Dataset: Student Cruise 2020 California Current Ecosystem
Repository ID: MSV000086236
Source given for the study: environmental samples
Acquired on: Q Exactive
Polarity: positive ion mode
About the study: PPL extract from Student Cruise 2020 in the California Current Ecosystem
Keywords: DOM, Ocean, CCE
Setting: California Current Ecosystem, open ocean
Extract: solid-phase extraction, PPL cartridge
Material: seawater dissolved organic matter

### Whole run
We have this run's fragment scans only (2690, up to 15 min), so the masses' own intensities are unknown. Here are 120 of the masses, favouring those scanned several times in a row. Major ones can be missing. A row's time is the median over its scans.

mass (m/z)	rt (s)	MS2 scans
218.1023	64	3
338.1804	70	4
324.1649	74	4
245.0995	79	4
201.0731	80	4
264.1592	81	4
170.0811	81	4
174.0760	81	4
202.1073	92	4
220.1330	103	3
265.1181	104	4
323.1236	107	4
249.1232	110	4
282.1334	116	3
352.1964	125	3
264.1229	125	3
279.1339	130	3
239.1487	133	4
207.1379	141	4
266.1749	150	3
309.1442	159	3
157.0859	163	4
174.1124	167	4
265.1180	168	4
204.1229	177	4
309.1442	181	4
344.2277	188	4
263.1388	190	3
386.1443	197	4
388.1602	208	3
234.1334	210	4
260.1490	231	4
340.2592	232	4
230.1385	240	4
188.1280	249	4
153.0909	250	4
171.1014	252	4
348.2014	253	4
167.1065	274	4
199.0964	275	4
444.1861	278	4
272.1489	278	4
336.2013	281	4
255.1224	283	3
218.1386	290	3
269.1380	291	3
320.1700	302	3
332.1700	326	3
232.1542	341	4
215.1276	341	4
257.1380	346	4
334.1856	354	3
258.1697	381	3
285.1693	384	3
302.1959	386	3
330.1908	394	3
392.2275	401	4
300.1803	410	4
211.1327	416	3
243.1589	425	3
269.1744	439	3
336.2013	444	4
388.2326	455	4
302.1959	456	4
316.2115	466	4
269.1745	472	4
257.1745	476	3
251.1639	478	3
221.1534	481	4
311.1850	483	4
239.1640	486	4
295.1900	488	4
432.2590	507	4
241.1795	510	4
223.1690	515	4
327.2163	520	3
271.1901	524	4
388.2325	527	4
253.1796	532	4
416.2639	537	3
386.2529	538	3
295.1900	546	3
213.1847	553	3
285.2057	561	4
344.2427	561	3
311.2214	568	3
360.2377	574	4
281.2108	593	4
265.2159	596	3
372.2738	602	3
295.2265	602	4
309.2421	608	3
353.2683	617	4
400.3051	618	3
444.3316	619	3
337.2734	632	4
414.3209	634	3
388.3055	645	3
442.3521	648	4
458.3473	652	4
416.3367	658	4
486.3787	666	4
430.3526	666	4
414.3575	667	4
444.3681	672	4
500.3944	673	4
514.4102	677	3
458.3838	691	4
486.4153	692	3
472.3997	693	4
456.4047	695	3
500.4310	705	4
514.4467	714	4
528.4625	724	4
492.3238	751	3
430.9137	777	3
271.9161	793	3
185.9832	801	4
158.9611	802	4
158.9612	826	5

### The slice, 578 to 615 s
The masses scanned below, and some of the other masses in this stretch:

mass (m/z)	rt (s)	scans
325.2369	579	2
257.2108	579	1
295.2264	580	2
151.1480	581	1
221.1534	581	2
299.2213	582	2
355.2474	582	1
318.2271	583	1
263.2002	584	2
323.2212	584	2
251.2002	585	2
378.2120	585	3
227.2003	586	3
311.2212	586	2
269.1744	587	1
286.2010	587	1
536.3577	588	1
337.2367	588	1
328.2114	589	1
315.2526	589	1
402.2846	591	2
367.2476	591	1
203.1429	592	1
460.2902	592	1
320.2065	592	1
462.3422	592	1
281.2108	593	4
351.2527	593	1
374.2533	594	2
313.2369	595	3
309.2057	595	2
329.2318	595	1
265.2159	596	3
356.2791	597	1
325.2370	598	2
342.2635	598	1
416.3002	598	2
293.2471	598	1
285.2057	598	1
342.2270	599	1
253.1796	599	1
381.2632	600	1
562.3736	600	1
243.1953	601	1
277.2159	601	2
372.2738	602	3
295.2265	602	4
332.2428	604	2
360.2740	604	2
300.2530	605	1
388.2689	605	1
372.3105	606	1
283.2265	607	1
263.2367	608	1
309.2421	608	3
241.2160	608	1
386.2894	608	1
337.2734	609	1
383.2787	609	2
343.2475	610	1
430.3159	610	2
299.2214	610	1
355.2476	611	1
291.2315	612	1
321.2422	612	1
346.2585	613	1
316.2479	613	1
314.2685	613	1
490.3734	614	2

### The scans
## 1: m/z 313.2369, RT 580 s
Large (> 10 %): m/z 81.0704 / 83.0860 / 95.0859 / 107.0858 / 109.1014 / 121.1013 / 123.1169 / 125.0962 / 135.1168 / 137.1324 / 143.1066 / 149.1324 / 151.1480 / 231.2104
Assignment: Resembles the [M+H]+ spectrum of Nephrosteranic acid (CCCCCCCCCCCC1OC(=O)C(C)C1C(=O)O, m/z 299.2217); the precursor differs by +CH2. (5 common, 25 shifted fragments) Formula C18H32O4, [M+H]+. The formula is firmer than the structure.
Peak assignments: m/z 231.2104 C17H27+ | m/z 151.1480 C11H19+ | m/z 149.1324 C11H17+ | m/z 137.1324 C10H17+ | m/z 109.1014 C8H13+ | m/z 107.0858 C8H11+ | m/z 95.0859 C7H11+ | m/z 83.0860 C6H11+ | m/z 81.0704 C6H9+

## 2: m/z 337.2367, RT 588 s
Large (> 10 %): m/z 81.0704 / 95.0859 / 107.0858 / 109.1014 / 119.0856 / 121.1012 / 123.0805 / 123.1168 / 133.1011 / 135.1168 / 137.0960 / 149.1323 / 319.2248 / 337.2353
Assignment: The ion is C20H33O4+.
Peak assignments: m/z 337.2353 C20H33O4+ precursor | m/z 149.1323 C11H17+ | m/z 119.0856 C9H11+ | m/z 109.1014 C8H13+ | m/z 107.0858 C8H11+ | m/z 95.0859 C7H11+ | m/z 81.0704 C6H9+

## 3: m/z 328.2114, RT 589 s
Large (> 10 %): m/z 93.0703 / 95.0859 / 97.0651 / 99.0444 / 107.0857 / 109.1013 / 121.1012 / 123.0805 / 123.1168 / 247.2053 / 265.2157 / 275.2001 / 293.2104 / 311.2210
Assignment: Best ion formula, uncertain: C17H30NO5+.
Peak assignments: m/z 109.1013 C8H13+ | m/z 107.0857 C8H11+ | m/z 99.0444 C5H7O2+ | m/z 97.0651 C6H9O+ | m/z 95.0859 C7H11+ | m/z 93.0703 C7H9+

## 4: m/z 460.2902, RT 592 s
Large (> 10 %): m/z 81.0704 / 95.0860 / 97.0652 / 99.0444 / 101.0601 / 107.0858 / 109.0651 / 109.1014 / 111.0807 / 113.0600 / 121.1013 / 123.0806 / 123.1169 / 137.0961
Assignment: Ion C23H42NO8+, likely [M+NH4]+ of C23H38O8; structure open.
Peak assignments: m/z 113.0600 C6H9O2+ | m/z 111.0807 C7H11O+ | m/z 109.1014 C8H13+ | m/z 109.0651 C7H9O+ | m/z 107.0858 C8H11+ | m/z 101.0601 C5H9O2+ | m/z 99.0444 C5H7O2+ | m/z 97.0652 C6H9O+ | m/z 95.0860 C7H11+ | m/z 81.0704 C6H9+

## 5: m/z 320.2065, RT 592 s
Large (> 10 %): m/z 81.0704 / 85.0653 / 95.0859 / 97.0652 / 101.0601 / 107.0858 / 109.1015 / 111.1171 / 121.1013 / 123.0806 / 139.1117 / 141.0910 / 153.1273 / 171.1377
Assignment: Best ion formula, uncertain: C15H30NO6+.
Peak assignments: m/z 171.1377 C10H19O2+ | m/z 153.1273 C10H17O+ | m/z 141.0910 C8H13O2+ | m/z 139.1117 C9H15O+ | m/z 111.1171 C8H15+ | m/z 109.1015 C8H13+ | m/z 107.0858 C8H11+ | m/z 101.0601 C5H9O2+ | m/z 97.0652 C6H9O+ | m/z 95.0859 C7H11+ | m/z 85.0653 C5H9O+ | m/z 81.0704 C6H9+

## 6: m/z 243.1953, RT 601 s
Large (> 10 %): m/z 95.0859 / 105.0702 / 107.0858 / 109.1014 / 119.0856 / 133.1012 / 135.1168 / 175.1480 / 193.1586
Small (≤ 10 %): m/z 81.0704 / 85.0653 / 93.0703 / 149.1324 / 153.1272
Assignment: Ion C14H27O3+, likely [M+H]+ of C14H26O3; structure open.
Peak assignments: m/z 193.1586 C13H21O+ | m/z 175.1480 C13H19+ | m/z 153.1272 C10H17O+ loss of C4H10O2 | m/z 149.1324 C11H17+ | m/z 119.0856 C9H11+ | m/z 109.1014 C8H13+ | m/z 107.0858 C8H11+ | m/z 105.0702 C8H9+ | m/z 95.0859 C7H11+ | m/z 93.0703 C7H9+ | m/z 85.0653 C5H9O+ | m/z 81.0704 C6H9+

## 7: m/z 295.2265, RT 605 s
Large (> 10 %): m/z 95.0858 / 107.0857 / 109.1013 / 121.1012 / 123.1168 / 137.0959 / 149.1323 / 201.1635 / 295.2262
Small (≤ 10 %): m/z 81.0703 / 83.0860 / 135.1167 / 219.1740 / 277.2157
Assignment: The ion is C18H31O3+.
Peak assignments: m/z 295.2262 C18H31O3+ precursor | m/z 277.2157 C18H29O2+ loss of H2O | m/z 219.1740 C15H23O+ loss of C3H8O2 | m/z 201.1635 C15H21+ | m/z 149.1323 C11H17+ | m/z 109.1013 C8H13+ | m/z 107.0857 C8H11+ | m/z 95.0858 C7H11+ | m/z 83.0860 C6H11+ | m/z 81.0703 C6H9+

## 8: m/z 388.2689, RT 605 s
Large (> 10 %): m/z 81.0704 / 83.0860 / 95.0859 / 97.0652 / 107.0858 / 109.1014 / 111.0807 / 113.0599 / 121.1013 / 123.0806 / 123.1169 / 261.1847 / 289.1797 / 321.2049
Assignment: Ion C20H38NO6+, likely [M+NH4]+ of C20H34O6; structure open.
Peak assignments: m/z 289.1797 C18H25O3+ | m/z 261.1847 C17H25O2+ | m/z 113.0599 C6H9O2+ | m/z 111.0807 C7H11O+ | m/z 109.1014 C8H13+ | m/z 107.0858 C8H11+ | m/z 97.0652 C6H9O+ | m/z 95.0859 C7H11+ | m/z 83.0860 C6H11+ | m/z 81.0704 C6H9+

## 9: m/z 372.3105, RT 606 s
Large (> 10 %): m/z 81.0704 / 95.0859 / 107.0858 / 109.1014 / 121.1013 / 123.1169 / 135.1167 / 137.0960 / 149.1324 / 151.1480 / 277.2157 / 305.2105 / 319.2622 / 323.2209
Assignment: Ion C21H42NO4+, likely [M+NH4]+ of C21H38O4; structure open.
Peak assignments: m/z 277.2157 C18H29O2+ | m/z 151.1480 C11H19+ | m/z 149.1324 C11H17+ | m/z 109.1014 C8H13+ | m/z 107.0858 C8H11+ | m/z 95.0859 C7H11+ | m/z 81.0704 C6H9+

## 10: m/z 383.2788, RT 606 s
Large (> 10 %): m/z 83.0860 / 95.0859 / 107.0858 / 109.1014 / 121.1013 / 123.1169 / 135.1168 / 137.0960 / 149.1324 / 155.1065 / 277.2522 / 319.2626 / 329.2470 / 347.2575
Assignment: The ion is C22H39O5+.
Peak assignments: m/z 347.2575 C22H35O3+ loss of 2 H2O | m/z 329.2470 C22H33O2+ loss of 3 H2O | m/z 319.2626 C21H35O2+ loss of CH2O2 + H2O | m/z 277.2522 C19H33O+ | m/z 155.1065 C9H15O2+ | m/z 149.1324 C11H17+ | m/z 109.1014 C8H13+ | m/z 107.0858 C8H11+ | m/z 95.0859 C7H11+ | m/z 83.0860 C6H11+

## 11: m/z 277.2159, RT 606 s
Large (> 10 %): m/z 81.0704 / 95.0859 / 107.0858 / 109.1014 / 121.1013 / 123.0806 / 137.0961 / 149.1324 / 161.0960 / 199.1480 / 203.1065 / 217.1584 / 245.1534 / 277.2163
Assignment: The ion is C18H29O2+.
Peak assignments: m/z 277.2163 C18H29O2+ precursor | m/z 217.1584 C15H21O+ loss of C3H8O | m/z 199.1480 C15H19+ | m/z 161.0960 C11H13O+ | m/z 149.1324 C11H17+ | m/z 109.1014 C8H13+ | m/z 107.0858 C8H11+ | m/z 95.0859 C7H11+ | m/z 81.0704 C6H9+

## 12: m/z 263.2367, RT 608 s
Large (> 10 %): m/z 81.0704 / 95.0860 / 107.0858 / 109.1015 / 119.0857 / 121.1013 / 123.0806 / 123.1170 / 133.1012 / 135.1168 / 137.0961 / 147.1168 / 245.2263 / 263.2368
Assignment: The ion is C18H31O+.
Peak assignments: m/z 263.2368 C18H31O+ precursor | m/z 245.2263 C18H29+ loss of H2O | m/z 147.1168 C11H15+ | m/z 119.0857 C9H11+ | m/z 109.1015 C8H13+ | m/z 107.0858 C8H11+ | m/z 95.0860 C7H11+ | m/z 81.0704 C6H9+

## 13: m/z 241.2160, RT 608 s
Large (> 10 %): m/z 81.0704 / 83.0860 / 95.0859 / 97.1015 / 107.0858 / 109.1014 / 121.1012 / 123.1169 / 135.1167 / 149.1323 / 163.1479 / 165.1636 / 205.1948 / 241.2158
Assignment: Ion C15H29O2+, likely [M+H]+ of C15H28O2; structure open.
Peak assignments: m/z 241.2158 C15H29O2+ precursor | m/z 205.1948 C15H25+ loss of 2 H2O | m/z 165.1636 C12H21+ loss of C3H8O2 | m/z 163.1479 C12H19+ | m/z 109.1014 C8H13+ | m/z 107.0858 C8H11+ | m/z 97.1015 C7H13+ | m/z 95.0859 C7H11+ | m/z 83.0860 C6H11+ | m/z 81.0704 C6H9+

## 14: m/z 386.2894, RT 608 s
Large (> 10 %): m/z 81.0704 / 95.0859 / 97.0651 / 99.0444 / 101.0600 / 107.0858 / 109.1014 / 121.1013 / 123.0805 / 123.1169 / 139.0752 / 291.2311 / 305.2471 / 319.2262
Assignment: Ion C21H40NO5+, likely [M+NH4]+ of C21H36O5; structure open.
Peak assignments: m/z 319.2262 C20H31O3+ | m/z 305.2471 C20H33O2+ | m/z 291.2311 C19H31O2+ | m/z 139.0752 C8H11O2+ | m/z 109.1014 C8H13+ | m/z 107.0858 C8H11+ | m/z 101.0600 C5H9O2+ | m/z 99.0444 C5H7O2+ | m/z 97.0651 C6H9O+ | m/z 95.0859 C7H11+ | m/z 81.0704 C6H9+

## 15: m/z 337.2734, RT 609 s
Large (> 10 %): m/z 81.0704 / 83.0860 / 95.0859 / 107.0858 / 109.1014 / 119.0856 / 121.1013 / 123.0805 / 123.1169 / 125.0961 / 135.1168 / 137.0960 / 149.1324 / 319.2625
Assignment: Comes out with scan 9, and the two masses fit one molecule, C21H38O4, as [M+NH4]+ there and [M+H-H2O]+ here. So this ion is probably C21H37O3+.
Peak assignments: m/z 149.1324 C11H17+ | m/z 119.0856 C9H11+ | m/z 109.1014 C8H13+ | m/z 107.0858 C8H11+ | m/z 95.0859 C7H11+ | m/z 83.0860 C6H11+ | m/z 81.0704 C6H9+

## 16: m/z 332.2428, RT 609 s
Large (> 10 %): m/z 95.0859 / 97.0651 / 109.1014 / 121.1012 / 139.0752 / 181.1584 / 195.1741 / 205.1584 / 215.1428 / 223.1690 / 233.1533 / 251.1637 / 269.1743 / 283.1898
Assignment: The ion is C17H34NO5+.
Peak assignments: m/z 283.1898 C16H27O4+ | m/z 269.1743 C15H25O4+ | m/z 251.1637 C15H23O3+ | m/z 233.1533 C15H21O2+ | m/z 223.1690 C14H23O2+ | m/z 215.1428 C15H19O+ | m/z 205.1584 C14H21O+ | m/z 195.1741 C13H23O+ | m/z 181.1584 C12H21O+ | m/z 139.0752 C8H11O2+ | m/z 109.1014 C8H13+ | m/z 97.0651 C6H9O+ | m/z 95.0859 C7H11+

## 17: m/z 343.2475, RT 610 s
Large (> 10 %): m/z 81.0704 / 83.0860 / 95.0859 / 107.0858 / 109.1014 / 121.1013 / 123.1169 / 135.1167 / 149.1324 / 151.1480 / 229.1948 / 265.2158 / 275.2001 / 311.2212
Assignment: Ion C19H35O5+, likely [M+H]+ of C19H34O5; structure open.
Peak assignments: m/z 311.2212 C18H31O4+ loss of CH4O | m/z 275.2001 C18H27O2+ | m/z 265.2158 C17H29O2+ loss of C2H6O3 | m/z 229.1948 C17H25+ | m/z 151.1480 C11H19+ | m/z 149.1324 C11H17+ | m/z 109.1014 C8H13+ | m/z 107.0858 C8H11+ | m/z 95.0859 C7H11+ | m/z 83.0860 C6H11+ | m/z 81.0704 C6H9+

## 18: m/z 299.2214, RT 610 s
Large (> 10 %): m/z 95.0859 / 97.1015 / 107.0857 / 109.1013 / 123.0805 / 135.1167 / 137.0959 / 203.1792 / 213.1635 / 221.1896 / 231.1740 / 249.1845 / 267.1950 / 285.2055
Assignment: Tentatively the lipid FA 16:2;O2 methyl ester (C17H30O4, [M+H]+).
Peak assignments: m/z 285.2055 C16H29O4+ loss of CH2 | m/z 267.1950 C16H27O3+ loss of CH4O | m/z 249.1845 C16H25O2+ | m/z 231.1740 C16H23O+ | m/z 221.1896 C15H25O+ loss of C2H6O3 | m/z 213.1635 C16H21+ | m/z 203.1792 C15H23+ | m/z 109.1013 C8H13+ | m/z 107.0857 C8H11+ | m/z 97.1015 C7H13+ | m/z 95.0859 C7H11+

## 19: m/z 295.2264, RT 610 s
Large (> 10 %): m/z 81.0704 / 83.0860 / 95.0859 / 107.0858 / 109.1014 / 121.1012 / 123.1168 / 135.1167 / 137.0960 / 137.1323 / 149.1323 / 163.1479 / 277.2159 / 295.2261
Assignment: The ion is C18H31O3+.
Peak assignments: m/z 295.2261 C18H31O3+ precursor | m/z 277.2159 C18H29O2+ loss of H2O | m/z 163.1479 C12H19+ | m/z 149.1323 C11H17+ | m/z 137.1323 C10H17+ | m/z 109.1014 C8H13+ | m/z 107.0858 C8H11+ | m/z 95.0859 C7H11+ | m/z 83.0860 C6H11+ | m/z 81.0704 C6H9+

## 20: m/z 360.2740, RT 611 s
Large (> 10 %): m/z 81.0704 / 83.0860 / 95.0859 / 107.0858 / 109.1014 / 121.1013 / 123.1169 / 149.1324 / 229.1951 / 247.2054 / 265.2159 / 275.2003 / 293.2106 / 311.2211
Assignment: The ion is C19H38NO5+.
Peak assignments: m/z 311.2211 C18H31O4+ | m/z 293.2106 C18H29O3+ | m/z 275.2003 C18H27O2+ | m/z 265.2159 C17H29O2+ | m/z 247.2054 C17H27O+ | m/z 229.1951 C17H25+ | m/z 149.1324 C11H17+ | m/z 109.1014 C8H13+ | m/z 107.0858 C8H11+ | m/z 95.0859 C7H11+ | m/z 83.0860 C6H11+ | m/z 81.0704 C6H9+

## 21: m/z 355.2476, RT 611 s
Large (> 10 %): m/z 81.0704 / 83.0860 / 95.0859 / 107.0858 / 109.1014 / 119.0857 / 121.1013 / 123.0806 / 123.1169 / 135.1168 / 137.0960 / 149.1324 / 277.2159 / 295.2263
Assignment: Ion C20H35O5+, likely [M+H]+ of C20H34O5; structure open.
Peak assignments: m/z 295.2263 C18H31O3+ loss of C2H4O2 | m/z 277.2159 C18H29O2+ loss of C2H6O3 | m/z 149.1324 C11H17+ | m/z 119.0857 C9H11+ | m/z 109.1014 C8H13+ | m/z 107.0858 C8H11+ | m/z 95.0859 C7H11+ | m/z 83.0860 C6H11+ | m/z 81.0704 C6H9+

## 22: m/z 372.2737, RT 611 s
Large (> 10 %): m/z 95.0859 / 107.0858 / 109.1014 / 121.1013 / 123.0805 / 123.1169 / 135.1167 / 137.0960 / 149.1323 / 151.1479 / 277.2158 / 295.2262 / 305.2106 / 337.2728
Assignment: The ion is C20H38NO5+.
Peak assignments: m/z 305.2106 C19H29O3+ | m/z 295.2262 C18H31O3+ loss of C2H7NO2 | m/z 277.2158 C18H29O2+ | m/z 151.1479 C11H19+ | m/z 149.1323 C11H17+ | m/z 109.1014 C8H13+ | m/z 107.0858 C8H11+ | m/z 95.0859 C7H11+

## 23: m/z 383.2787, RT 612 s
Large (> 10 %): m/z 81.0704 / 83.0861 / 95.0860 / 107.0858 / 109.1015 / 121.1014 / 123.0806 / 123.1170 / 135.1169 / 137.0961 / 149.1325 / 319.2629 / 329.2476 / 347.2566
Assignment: Ion C22H39O5+, likely [M+H]+ of C22H38O5; structure open.
Peak assignments: m/z 329.2476 C22H33O2+ loss of 3 H2O | m/z 319.2629 C21H35O2+ loss of CH2O2 + H2O | m/z 149.1325 C11H17+ | m/z 109.1015 C8H13+ | m/z 107.0858 C8H11+ | m/z 95.0860 C7H11+ | m/z 83.0861 C6H11+ | m/z 81.0704 C6H9+

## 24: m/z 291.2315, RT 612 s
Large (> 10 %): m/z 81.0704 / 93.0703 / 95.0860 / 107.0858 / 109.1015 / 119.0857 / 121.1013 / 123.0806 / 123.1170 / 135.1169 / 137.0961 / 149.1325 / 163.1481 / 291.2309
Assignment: The ion is C19H31O2+.
Peak assignments: m/z 291.2309 C19H31O2+ precursor | m/z 163.1481 C12H19+ | m/z 149.1325 C11H17+ | m/z 119.0857 C9H11+ | m/z 109.1015 C8H13+ | m/z 107.0858 C8H11+ | m/z 95.0860 C7H11+ | m/z 93.0703 C7H9+ | m/z 81.0704 C6H9+

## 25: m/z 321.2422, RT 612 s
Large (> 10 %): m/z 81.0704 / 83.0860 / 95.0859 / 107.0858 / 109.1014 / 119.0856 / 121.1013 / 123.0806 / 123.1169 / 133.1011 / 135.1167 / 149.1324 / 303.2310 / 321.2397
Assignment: The ion is C20H33O3+.
Peak assignments: m/z 321.2397 C20H33O3+ precursor | m/z 149.1324 C11H17+ | m/z 119.0856 C9H11+ | m/z 109.1014 C8H13+ | m/z 107.0858 C8H11+ | m/z 95.0859 C7H11+ | m/z 83.0860 C6H11+ | m/z 81.0704 C6H9+

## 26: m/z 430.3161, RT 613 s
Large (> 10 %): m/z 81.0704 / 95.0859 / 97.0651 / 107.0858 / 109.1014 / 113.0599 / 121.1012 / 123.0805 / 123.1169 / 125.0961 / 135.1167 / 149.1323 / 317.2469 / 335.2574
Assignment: Ion C23H44NO6+, likely [M+NH4]+ of C23H40O6; structure open.
Peak assignments: m/z 335.2574 C21H35O3+ | m/z 317.2469 C21H33O2+ | m/z 149.1323 C11H17+ | m/z 113.0599 C6H9O2+ | m/z 109.1014 C8H13+ | m/z 107.0858 C8H11+ | m/z 97.0651 C6H9O+ | m/z 95.0859 C7H11+ | m/z 81.0704 C6H9+

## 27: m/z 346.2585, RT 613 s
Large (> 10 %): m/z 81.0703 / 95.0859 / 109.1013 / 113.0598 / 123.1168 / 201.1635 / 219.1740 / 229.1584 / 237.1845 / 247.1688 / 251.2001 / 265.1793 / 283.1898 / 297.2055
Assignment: Ion C18H36NO5+, likely [M+NH4]+ of C18H32O5; structure open.
Peak assignments: m/z 297.2055 C17H29O4+ | m/z 283.1898 C16H27O4+ | m/z 265.1793 C16H25O3+ | m/z 251.2001 C16H27O2+ | m/z 247.1688 C16H23O2+ | m/z 237.1845 C15H25O2+ | m/z 229.1584 C16H21O+ | m/z 219.1740 C15H23O+ | m/z 201.1635 C15H21+ | m/z 113.0598 C6H9O2+ | m/z 109.1013 C8H13+ | m/z 95.0859 C7H11+ | m/z 81.0703 C6H9+

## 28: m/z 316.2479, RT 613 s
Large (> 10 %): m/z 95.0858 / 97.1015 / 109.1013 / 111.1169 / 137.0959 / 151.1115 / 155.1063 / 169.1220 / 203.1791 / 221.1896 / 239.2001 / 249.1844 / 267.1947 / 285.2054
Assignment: Comes out with scan 18, and together they fit one molecule, C17H30O4, as [M+H]+ there and [M+NH4]+ here. So this ion is probably C17H34NO4+.
Peak assignments: m/z 285.2054 C16H29O4+ loss of CH5N | m/z 267.1947 C16H27O3+ | m/z 249.1844 C16H25O2+ | m/z 239.2001 C15H27O2+ loss of C2H7NO2 | m/z 221.1896 C15H25O+ | m/z 203.1791 C15H23+ | m/z 169.1220 C10H17O2+ | m/z 155.1063 C9H15O2+ | m/z 151.1115 C10H15O+ | m/z 111.1169 C8H15+ | m/z 109.1013 C8H13+ | m/z 97.1015 C7H13+ | m/z 95.0858 C7H11+

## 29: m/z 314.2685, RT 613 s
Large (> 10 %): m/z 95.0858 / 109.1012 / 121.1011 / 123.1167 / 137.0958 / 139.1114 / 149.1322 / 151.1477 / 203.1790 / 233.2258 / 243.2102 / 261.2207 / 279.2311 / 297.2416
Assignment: Ion C18H36NO3+, likely [M+NH4]+ of C18H32O3; structure open.
Peak assignments: m/z 279.2311 C18H31O2+ loss of H2O + NH3 | m/z 261.2207 C18H29O+ loss of 2 H2O + NH3 | m/z 243.2102 C18H27+ | m/z 233.2258 C17H29+ | m/z 203.1790 C15H23+ | m/z 151.1477 C11H19+ | m/z 149.1322 C11H17+ | m/z 139.1114 C9H15O+ | m/z 109.1012 C8H13+ | m/z 95.0858 C7H11+

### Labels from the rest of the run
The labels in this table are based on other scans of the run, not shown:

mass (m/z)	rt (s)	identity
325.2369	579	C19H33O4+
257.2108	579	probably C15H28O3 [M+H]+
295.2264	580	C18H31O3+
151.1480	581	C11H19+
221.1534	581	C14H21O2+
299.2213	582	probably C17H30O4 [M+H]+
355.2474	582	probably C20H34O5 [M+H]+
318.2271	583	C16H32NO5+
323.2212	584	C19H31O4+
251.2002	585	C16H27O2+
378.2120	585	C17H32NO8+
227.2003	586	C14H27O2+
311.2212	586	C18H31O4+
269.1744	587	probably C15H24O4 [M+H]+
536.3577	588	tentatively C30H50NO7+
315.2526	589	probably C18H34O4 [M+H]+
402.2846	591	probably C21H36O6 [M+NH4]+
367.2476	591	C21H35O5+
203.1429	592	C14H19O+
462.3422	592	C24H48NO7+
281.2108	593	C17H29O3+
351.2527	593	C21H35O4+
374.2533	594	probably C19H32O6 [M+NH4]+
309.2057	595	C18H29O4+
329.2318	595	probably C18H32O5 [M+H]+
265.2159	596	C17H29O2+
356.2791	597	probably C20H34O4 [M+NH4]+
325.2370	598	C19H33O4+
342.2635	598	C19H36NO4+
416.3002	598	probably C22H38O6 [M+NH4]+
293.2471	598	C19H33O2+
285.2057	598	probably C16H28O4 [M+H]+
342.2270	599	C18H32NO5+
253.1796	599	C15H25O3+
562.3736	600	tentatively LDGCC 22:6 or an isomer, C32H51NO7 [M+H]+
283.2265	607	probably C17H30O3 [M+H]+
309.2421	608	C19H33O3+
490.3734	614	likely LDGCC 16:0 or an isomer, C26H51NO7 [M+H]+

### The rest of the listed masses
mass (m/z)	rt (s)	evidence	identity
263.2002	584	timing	probably [M+H-2H2O]+ of the molecule that gives 299.2213 (C17H30O4)
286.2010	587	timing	probably [M+NH4]+ of the molecule that gives 269.1744 (C15H24O4)
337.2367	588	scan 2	C20H33O4+
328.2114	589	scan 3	tentatively C17H30NO5+
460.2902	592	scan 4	probably C23H38O8 [M+NH4]+
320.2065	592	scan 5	tentatively C15H30NO6+
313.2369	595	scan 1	probably C18H32O4 [M+H]+
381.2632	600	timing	probably [M+H-H2O]+ of the molecule that gives 416.3002 (C22H38O6)
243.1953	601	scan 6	probably C14H26O3 [M+H]+
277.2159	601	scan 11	C18H29O2+
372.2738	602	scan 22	C20H38NO5+
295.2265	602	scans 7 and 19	C18H31O3+
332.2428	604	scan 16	C17H34NO5+
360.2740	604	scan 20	C19H38NO5+
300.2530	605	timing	probably [M+NH4]+ of the molecule that gives 283.2265 (C17H30O3)
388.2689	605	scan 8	probably C20H34O6 [M+NH4]+
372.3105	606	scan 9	probably C21H38O4 [M+NH4]+
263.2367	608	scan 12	C18H31O+
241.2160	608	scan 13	probably C15H28O2 [M+H]+
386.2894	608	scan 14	probably C21H36O5 [M+NH4]+
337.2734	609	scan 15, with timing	probably [M+H-H2O]+ of the molecule that gives 372.3105 (C21H38O4)
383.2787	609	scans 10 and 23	probably C22H38O5 [M+H]+
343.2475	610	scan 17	probably C19H34O5 [M+H]+
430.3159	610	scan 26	probably C23H40O6 [M+NH4]+
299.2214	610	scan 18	tentatively FA 16:2;O2 methyl ester, C17H30O4 [M+H]+
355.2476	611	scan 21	probably C20H34O5 [M+H]+
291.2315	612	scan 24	C19H31O2+
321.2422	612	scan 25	C20H33O3+
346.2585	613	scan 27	probably C18H32O5 [M+NH4]+
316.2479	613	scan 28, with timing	probably [M+NH4]+ of the molecule that gives 299.2214 (tentatively FA 16:2;O2 methyl ester)
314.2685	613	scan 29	probably C18H32O3 [M+NH4]+

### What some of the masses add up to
- At 582 s, 2 masses probably come from one molecule, C17H30O4: 299.2213 [M+H]+ and 263.2002 [M+H-2H2O]+.
- At 587 s, 2 masses probably come from one molecule, C15H24O4: 269.1744 [M+H]+ and 286.2010 [M+NH4]+.
- At 598 s, 2 masses probably come from one molecule, C22H38O6: 416.3002 [M+NH4]+ and 381.2632 [M+H-H2O]+.
- At 606 s, 2 masses probably come from one molecule, C21H38O4: 372.3105 [M+NH4]+ and 337.2734 [M+H-H2O]+.
- At 607 s, 2 masses probably come from one molecule, C17H30O3: 283.2265 [M+H]+ and 300.2530 [M+NH4]+.
- At 610 s, 2 masses probably come from one molecule, tentatively FA 16:2;O2 methyl ester (C17H30O4): 299.2214 [M+H]+ and 316.2479 [M+NH4]+.